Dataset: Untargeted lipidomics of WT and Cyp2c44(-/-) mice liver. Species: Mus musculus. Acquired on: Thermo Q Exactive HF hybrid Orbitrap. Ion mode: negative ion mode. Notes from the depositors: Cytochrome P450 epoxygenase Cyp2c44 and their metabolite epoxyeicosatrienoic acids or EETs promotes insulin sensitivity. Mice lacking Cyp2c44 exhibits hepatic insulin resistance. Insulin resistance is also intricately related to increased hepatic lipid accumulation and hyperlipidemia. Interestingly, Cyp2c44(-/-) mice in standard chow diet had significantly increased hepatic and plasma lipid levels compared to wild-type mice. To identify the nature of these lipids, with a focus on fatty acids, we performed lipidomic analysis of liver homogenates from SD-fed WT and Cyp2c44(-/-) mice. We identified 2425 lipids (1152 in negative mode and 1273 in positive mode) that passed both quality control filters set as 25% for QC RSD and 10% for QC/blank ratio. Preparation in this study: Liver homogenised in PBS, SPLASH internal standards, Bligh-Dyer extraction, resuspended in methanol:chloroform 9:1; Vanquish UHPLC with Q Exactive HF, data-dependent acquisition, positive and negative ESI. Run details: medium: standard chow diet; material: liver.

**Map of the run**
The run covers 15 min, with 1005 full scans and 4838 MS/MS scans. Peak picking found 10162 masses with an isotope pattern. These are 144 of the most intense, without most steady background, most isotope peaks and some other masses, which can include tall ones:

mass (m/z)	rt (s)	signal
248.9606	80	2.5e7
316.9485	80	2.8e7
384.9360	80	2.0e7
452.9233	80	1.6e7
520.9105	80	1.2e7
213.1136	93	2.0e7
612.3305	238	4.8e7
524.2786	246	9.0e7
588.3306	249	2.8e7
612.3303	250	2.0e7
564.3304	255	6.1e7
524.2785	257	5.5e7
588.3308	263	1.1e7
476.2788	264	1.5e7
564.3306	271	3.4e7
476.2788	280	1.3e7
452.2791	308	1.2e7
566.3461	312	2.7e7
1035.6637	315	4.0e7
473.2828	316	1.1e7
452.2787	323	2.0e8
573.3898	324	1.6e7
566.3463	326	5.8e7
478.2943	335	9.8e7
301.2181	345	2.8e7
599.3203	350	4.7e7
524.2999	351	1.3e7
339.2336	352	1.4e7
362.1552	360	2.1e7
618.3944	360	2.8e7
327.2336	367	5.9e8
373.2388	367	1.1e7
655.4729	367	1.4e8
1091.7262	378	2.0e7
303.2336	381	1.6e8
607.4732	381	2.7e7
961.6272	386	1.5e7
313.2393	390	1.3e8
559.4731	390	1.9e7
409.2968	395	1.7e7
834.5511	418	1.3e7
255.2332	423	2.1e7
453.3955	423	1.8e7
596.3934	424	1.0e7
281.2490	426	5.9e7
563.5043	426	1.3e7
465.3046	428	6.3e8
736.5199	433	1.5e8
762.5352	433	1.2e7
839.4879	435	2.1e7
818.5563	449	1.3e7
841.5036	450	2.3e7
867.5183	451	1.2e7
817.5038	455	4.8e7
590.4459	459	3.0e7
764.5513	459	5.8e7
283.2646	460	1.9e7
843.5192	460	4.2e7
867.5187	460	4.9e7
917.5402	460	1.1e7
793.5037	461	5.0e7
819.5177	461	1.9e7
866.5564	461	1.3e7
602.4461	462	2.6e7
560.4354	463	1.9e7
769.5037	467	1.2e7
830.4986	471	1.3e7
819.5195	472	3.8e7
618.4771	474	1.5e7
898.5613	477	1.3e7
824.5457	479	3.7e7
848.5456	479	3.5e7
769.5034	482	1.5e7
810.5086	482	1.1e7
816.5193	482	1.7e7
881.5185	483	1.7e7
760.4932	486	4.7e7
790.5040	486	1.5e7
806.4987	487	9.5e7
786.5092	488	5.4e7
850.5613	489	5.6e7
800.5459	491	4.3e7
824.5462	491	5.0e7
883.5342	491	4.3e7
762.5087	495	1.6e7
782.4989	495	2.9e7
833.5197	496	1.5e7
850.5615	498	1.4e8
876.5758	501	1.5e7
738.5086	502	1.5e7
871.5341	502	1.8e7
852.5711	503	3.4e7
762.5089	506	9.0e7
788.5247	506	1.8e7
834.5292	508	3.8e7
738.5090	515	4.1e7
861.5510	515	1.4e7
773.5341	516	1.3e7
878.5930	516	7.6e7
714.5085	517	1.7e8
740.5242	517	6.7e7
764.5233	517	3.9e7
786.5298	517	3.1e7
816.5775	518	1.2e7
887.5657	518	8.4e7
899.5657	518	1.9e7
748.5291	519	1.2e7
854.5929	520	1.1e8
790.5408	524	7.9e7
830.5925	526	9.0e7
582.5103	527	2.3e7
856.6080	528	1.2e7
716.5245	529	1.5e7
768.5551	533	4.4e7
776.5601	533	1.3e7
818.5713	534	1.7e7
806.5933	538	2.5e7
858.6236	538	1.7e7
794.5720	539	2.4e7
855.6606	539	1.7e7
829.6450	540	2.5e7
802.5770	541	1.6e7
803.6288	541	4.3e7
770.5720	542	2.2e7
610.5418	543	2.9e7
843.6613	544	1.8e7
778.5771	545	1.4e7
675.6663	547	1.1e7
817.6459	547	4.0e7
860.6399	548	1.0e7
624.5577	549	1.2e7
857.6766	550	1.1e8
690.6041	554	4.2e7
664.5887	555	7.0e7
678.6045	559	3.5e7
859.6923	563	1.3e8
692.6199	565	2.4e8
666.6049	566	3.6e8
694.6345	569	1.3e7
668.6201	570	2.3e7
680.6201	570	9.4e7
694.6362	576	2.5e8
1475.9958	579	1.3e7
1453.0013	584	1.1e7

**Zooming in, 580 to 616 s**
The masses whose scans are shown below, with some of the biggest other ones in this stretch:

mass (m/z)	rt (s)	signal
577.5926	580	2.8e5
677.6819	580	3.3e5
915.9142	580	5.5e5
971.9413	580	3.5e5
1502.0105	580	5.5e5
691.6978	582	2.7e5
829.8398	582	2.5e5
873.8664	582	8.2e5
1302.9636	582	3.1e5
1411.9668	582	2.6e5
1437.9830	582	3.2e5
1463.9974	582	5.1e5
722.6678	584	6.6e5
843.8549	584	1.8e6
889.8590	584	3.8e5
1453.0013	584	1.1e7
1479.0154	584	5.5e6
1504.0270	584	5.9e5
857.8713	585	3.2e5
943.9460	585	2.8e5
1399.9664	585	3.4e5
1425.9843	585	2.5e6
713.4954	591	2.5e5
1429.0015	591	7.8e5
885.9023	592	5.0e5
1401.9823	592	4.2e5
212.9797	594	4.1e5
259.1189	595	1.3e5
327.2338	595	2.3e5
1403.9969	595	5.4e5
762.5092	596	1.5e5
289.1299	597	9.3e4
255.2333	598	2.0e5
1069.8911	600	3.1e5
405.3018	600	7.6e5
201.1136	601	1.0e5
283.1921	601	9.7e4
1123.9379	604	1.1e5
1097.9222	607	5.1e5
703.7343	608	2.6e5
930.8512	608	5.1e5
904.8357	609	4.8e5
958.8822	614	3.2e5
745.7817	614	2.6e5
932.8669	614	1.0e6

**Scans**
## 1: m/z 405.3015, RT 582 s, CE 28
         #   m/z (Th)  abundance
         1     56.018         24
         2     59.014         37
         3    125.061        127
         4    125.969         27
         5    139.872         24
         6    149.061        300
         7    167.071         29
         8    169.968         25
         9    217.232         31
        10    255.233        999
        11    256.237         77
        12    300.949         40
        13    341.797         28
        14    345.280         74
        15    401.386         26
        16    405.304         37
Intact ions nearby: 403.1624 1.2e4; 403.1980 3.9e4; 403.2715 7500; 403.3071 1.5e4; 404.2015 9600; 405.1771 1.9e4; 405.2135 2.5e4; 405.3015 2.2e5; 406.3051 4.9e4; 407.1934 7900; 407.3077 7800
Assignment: Composition C25H41O4-; not identified further.
Peak assignments:
  m/z 405.304 precursor
  m/z 345.280 C23H37O2- (C2H4O2 lost)
  m/z 255.233 C16H31O2- (C9H10O2 lost)
  m/z 149.061 C9H9O2-
  m/z 125.061 C7H9O2-

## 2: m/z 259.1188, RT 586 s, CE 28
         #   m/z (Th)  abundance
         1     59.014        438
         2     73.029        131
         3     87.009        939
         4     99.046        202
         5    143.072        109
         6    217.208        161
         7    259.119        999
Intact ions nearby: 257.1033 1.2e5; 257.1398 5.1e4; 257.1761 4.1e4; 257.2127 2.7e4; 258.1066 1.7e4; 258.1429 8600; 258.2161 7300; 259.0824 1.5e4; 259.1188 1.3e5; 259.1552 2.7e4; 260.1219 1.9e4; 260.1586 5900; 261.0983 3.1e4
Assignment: Composition C12H19O6-; not identified further.
Peak assignments:
  m/z 259.119 precursor
  m/z 143.072 C7H11O3- (C5H8O3 lost)
  m/z 99.046 C5H7O2- (C7H12O4 lost)
  m/z 87.009 C3H3O3- (C9H16O3 lost)
  m/z 73.029 C3H5O2- (C9H14O4 lost)
  m/z 59.014 C2H3O2-

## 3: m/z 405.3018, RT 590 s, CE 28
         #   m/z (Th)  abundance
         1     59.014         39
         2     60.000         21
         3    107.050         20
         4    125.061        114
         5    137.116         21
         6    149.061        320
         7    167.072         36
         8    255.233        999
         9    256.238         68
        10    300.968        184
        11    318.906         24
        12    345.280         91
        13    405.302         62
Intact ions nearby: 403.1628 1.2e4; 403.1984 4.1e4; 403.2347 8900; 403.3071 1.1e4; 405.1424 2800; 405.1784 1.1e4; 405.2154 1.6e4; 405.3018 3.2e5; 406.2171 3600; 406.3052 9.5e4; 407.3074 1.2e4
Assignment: Composition C25H41O4-; not identified further.
Peak assignments:
  m/z 405.302 precursor
  m/z 345.280 C23H37O2- (C2H4O2 lost)
  m/z 255.233 C16H31O2- (C9H10O2 lost)
  m/z 149.061 C9H9O2-
  m/z 125.061 C7H9O2-

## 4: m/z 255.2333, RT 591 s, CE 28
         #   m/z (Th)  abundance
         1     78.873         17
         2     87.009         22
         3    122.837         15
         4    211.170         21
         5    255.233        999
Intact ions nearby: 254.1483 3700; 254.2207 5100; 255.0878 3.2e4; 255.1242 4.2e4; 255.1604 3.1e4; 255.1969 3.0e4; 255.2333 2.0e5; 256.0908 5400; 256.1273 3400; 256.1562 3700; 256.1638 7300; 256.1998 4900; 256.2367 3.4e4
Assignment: Composition C16H31O2-; not identified further.

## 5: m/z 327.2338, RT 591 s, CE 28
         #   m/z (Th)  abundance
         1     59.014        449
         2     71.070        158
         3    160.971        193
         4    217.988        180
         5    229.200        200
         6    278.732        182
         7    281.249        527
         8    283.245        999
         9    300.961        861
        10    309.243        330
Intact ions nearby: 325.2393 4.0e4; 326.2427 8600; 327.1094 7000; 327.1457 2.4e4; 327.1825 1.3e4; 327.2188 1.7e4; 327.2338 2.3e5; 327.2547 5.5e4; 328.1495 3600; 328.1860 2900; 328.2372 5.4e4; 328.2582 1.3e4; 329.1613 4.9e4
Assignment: Neutral losses: CO2 to 283.245. Low-mass fragments fit 59.014 C2H3O2-. No formula scored well. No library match.

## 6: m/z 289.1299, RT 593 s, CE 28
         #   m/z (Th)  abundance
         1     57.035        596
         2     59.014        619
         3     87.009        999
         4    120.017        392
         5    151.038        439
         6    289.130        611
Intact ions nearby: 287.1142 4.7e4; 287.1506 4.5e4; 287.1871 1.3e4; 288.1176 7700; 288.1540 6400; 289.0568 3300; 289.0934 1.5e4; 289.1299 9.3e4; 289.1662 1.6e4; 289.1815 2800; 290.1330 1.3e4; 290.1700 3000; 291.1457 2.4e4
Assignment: Best ion formula, uncertain: C13H21O7-.
Peak assignments:
  m/z 289.130 precursor
  m/z 87.009 C3H3O3-
  m/z 59.014 C2H3O2-
  m/z 57.035 C3H5O-

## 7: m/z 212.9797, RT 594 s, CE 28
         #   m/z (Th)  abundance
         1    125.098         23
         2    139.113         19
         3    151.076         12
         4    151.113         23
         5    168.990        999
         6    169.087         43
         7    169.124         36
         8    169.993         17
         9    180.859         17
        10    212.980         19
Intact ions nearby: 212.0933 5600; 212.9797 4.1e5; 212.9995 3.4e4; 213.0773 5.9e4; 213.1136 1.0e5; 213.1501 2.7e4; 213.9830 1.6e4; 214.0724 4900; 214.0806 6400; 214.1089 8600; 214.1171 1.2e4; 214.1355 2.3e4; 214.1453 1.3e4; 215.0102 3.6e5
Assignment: Tentatively PFBA, O=C(O)C(F)(F)C(F)(F)C(F)(F)F (C4HF7O2, [M-H]-). Likely class: Alkyl halides.
Peak assignments:
  m/z 212.980 precursor
  m/z 168.990 C3F7- (CO2 lost)
Chance of each structure for C4HF7O2 [M-H]-:
  PFBA, O=C(O)C(F)(F)C(F)(F)C(F)(F)F 0.58
  something else 0.42

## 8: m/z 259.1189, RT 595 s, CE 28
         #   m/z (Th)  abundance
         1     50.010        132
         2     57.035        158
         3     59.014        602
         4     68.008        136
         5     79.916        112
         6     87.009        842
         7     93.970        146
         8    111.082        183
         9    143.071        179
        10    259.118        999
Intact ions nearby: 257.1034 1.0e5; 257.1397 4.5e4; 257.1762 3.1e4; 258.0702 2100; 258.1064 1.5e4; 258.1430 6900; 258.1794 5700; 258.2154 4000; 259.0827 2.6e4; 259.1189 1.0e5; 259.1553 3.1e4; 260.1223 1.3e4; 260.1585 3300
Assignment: Composition C12H19O6-; not identified further.
Peak assignments:
  m/z 259.118 precursor
  m/z 143.071 C7H11O3- (C5H8O3 lost)
  m/z 111.082 C7H11O- (C5H8O5 lost)
  m/z 87.009 C3H3O3- (C9H16O3 lost)
  m/z 59.014 C2H3O2-
  m/z 57.035 C3H5O-

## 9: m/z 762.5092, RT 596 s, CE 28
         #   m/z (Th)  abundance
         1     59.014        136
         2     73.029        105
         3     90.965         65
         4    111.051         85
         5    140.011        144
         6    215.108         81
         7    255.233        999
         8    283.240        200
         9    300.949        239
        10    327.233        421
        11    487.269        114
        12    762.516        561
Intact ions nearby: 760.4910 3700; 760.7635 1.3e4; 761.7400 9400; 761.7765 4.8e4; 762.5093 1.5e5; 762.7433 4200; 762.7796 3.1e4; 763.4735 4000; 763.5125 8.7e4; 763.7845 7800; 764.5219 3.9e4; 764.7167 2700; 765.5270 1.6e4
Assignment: phosphatidylethanolamine; PE 16:0_22:6; C43H74NO8P; [M-H]-.
Peak assignments:
  m/z 762.516 precursor
  m/z 327.233 C22H31O2-
  m/z 255.233 C16H31O2-
  m/z 215.108 C14H15O2-
  m/z 140.011 C2H7NO4P-
  m/z 73.029 C3H5O2-
  m/z 59.014 C2H3O2-

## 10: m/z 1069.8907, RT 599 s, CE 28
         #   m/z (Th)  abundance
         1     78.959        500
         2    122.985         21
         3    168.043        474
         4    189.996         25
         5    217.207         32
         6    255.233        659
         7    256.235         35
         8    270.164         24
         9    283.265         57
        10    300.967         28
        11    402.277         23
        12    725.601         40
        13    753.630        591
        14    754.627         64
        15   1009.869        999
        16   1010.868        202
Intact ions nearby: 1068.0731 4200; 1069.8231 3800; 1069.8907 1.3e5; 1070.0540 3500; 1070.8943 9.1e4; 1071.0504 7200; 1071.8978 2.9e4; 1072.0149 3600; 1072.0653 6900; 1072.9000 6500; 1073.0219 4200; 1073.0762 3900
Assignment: Best ion formula, uncertain: C62H122N2O9P-.
Peak assignments:
  m/z 1009.869 C60H118N2O7P- (C2H4O2 lost)
  m/z 753.630 C44H86N2O5P-
  m/z 283.265 C18H35O2-
  m/z 255.233 C16H31O2-
  m/z 168.043 C4H11NO4P-
  m/z 78.959 O3P-
Chance of each structure for C61H122N2O7P [M+HCOO]-:
  CCCCCCCCCCCCCC=CC(OC(=O)CCCCCCCCCCCCCCC)C(COP(=O)(O)OCC[N+](C)(C)C)NC(=O)CCCCCCCCCCCCCCCCCCCCC 0.07
  CCCCCCCCCCCC=CC(OC(=O)CCCCCCCCCCCCCCC)C(COP(=O)(O)OCC[N+](C)(C)C)NC(=O)CCCCCCCCCCCCCCCCCCCCCCC 0.05
  something else 0.88

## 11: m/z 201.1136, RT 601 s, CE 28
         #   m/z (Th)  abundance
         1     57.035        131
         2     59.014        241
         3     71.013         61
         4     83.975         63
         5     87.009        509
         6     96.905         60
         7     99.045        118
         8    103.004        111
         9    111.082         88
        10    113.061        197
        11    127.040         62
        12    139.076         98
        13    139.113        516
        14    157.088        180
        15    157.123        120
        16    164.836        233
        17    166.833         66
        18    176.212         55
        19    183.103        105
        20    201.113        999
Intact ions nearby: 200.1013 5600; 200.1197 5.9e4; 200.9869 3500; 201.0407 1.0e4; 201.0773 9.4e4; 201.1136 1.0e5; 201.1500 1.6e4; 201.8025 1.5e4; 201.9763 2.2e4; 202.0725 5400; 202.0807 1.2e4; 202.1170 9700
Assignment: Composition C10H17O4-; not identified further.
Peak assignments:
  m/z 201.113 precursor
  m/z 183.103 C10H15O3- (H2O lost)
  m/z 157.123 C9H17O2- (CO2 lost)
  m/z 157.088 C8H13O3- (C2H4O lost)
  m/z 139.113 C9H15O- (CH2O3 lost)
  m/z 139.076 C8H11O2- (C2H6O2 lost)
  m/z 127.040 C6H7O3- (C4H10O lost)
  m/z 113.061 C6H9O2- (C4H8O2 lost)
  m/z 111.082 C7H11O- (C3H6O3 lost)
  m/z 103.004 C3H3O4- (C7H14 lost)
  m/z 99.045 C5H7O2- (C5H10O2 lost)
  m/z 87.009 C3H3O3- (C7H14O lost)
  m/z 71.013 C3H3O2- (C7H14O2 lost)
  m/z 59.014 C2H3O2- (C8H14O2 lost)
  m/z 57.035 C3H5O- (C7H12O3 lost)

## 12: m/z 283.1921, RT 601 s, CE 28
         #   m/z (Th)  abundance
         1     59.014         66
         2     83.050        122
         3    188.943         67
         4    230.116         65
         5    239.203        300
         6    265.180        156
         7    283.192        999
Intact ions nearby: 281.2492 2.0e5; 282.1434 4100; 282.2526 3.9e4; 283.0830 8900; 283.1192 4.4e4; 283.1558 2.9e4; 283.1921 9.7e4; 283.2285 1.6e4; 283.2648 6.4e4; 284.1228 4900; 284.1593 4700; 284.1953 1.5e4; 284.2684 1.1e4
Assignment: Composition C16H27O4-; not identified further. The spectrum may be mixed.

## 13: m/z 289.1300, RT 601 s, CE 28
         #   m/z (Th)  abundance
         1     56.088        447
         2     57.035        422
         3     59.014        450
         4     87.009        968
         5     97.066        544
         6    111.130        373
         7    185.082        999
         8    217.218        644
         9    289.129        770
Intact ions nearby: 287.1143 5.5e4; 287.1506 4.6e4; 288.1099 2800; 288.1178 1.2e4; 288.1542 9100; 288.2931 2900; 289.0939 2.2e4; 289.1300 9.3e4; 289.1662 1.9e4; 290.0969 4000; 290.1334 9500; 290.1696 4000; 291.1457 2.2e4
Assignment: Composition C13H21O7-; not identified further.
Peak assignments:
  m/z 289.129 precursor
  m/z 185.082 C9H13O4- (C4H8O3 lost)
  m/z 97.066 C6H9O- (C7H12O6 lost)
  m/z 87.009 C3H3O3-
  m/z 59.014 C2H3O2-
  m/z 57.035 C3H5O-

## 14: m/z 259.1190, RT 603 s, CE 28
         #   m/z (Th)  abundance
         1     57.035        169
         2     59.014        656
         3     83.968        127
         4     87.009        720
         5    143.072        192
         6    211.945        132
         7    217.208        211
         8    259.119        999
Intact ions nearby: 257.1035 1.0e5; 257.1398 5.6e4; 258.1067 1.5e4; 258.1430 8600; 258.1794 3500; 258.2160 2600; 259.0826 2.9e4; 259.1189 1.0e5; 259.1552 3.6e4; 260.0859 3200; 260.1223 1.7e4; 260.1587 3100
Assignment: Composition C12H19O6-; not identified further.
Peak assignments:
  m/z 259.119 precursor
  m/z 143.072 C7H11O3- (C5H8O3 lost)
  m/z 87.009 C3H3O3- (C9H16O3 lost)
  m/z 59.014 C2H3O2-
  m/z 57.035 C3H5O-

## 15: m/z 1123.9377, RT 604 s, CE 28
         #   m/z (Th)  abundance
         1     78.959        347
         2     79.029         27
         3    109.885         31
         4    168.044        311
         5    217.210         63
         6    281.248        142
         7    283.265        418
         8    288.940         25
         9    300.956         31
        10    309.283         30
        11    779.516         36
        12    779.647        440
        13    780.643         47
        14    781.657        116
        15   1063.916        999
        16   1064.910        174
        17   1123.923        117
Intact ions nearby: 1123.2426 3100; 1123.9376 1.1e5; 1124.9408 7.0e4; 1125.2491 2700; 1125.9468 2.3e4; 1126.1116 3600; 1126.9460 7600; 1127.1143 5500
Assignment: Best ion formula, uncertain: C66H128N2O9P-.
Peak assignments:
  m/z 1064.910 C65H125O8P-•
  m/z 1063.916 C64H124N2O7P- (C2H4O2 lost)
  m/z 779.647 C46H88N2O5P-
  m/z 283.265 C18H35O2-
  m/z 281.248 C18H33O2-
  m/z 168.044 C4H11NO4P-
  m/z 78.959 O3P-
Chance of each structure for C65H127N2O7P [M+HCOO]-:
  CCCCCCCCC=CCCCCCCCCCCCCCC(=O)NC(COP(=O)([O-])OCC[N+](C)(C)C)C(C=CCCCCCCCCCCCCC)OC(=O)CCCCCCCCCCCCCCCCC 0.11
  CCCCCCCCC=CCCCCCCCCCCCCCCCC(=O)NC(COP(=O)([O-])OCC[N+](C)(C)C)C(C=CCCCCCCCCCCC)OC(=O)CCCCCCCCCCCCCCCCC 0.08
  something else 0.81

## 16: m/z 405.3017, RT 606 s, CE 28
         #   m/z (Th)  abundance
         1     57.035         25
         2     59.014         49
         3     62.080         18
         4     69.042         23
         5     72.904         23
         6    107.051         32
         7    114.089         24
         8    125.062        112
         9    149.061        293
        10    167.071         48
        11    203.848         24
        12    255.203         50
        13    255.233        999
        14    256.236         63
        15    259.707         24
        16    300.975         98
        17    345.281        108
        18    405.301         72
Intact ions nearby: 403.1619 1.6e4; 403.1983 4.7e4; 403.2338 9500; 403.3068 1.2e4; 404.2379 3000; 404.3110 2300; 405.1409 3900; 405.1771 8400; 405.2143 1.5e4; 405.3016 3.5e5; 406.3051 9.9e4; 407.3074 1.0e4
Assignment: Composition C25H41O4-; not identified further.
Peak assignments:
  m/z 405.301 precursor
  m/z 345.281 C23H37O2- (C2H4O2 lost)
  m/z 255.233 C16H31O2- (C9H10O2 lost)
  m/z 167.071 C9H11O3-
  m/z 149.061 C9H9O2-
  m/z 125.062 C7H9O2-
  m/z 59.014 C2H3O2-

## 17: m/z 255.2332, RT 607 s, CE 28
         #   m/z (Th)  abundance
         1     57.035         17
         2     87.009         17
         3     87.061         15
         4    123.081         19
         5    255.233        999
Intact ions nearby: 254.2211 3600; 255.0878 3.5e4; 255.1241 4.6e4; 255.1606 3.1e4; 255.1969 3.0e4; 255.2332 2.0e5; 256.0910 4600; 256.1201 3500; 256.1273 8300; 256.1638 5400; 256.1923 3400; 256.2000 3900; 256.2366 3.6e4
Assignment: Composition C16H31O2-; not identified further. May be an in-source fragment.
Peak assignments:
  m/z 255.233 precursor
  m/z 123.081 C8H11O-
  m/z 57.035 C3H5O- (C13H26O lost)

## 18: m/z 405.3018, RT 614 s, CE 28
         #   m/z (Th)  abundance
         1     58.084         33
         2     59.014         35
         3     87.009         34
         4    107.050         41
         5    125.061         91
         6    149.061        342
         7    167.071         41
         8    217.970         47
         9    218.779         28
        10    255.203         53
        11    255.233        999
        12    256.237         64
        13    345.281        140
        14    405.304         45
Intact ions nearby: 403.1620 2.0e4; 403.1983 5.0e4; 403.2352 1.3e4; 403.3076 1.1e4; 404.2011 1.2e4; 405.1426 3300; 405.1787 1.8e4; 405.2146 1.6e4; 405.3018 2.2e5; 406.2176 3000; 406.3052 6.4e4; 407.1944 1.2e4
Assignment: Composition C25H41O4-; not identified further.
Peak assignments:
  m/z 405.304 precursor
  m/z 345.281 C23H37O2- (C2H4O2 lost)
  m/z 255.233 C16H31O2- (C9H10O2 lost)
  m/z 167.071 C9H11O3-
  m/z 149.061 C9H9O2-
  m/z 125.061 C7H9O2-
  m/z 107.050 C7H7O-

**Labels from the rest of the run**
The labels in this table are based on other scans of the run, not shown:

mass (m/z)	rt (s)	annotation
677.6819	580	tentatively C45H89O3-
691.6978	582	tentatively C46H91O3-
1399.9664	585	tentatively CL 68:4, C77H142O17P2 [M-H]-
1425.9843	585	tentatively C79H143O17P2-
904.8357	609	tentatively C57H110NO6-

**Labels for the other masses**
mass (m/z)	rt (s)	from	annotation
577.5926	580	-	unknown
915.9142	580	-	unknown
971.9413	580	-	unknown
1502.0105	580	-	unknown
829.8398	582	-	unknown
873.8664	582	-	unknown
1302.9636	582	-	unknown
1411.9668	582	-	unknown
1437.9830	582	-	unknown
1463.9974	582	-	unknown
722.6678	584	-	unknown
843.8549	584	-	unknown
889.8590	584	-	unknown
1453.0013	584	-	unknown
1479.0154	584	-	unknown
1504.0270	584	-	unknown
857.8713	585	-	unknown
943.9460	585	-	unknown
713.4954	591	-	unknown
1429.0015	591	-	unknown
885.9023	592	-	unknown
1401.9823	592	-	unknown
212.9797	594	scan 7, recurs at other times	tentatively PFBA, C4HF7O2 [M-H]-, usually a lab contaminant (perhaps background, or a peak's tail)
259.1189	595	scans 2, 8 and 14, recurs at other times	C12H19O6- (perhaps background, or a peak's tail)
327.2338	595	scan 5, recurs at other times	unknown (perhaps background, or a peak's tail)
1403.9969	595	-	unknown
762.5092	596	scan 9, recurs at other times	PE 16:0_22:6, C43H74NO8P [M-H]- (perhaps background, or a peak's tail)
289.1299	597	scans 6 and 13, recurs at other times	tentatively C13H21O7- (perhaps background, or a peak's tail)
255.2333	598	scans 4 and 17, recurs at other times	probably C16H31O2- (perhaps background, or a peak's tail)
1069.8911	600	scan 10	tentatively C62H122N2O9P-
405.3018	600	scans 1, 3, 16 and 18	C25H41O4-
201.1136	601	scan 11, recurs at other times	C10H17O4- (perhaps background, or a peak's tail)
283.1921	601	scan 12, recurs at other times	probably C16H27O4- (the spectrum may be mixed) (perhaps background, or a peak's tail)
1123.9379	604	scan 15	tentatively C66H128N2O9P-
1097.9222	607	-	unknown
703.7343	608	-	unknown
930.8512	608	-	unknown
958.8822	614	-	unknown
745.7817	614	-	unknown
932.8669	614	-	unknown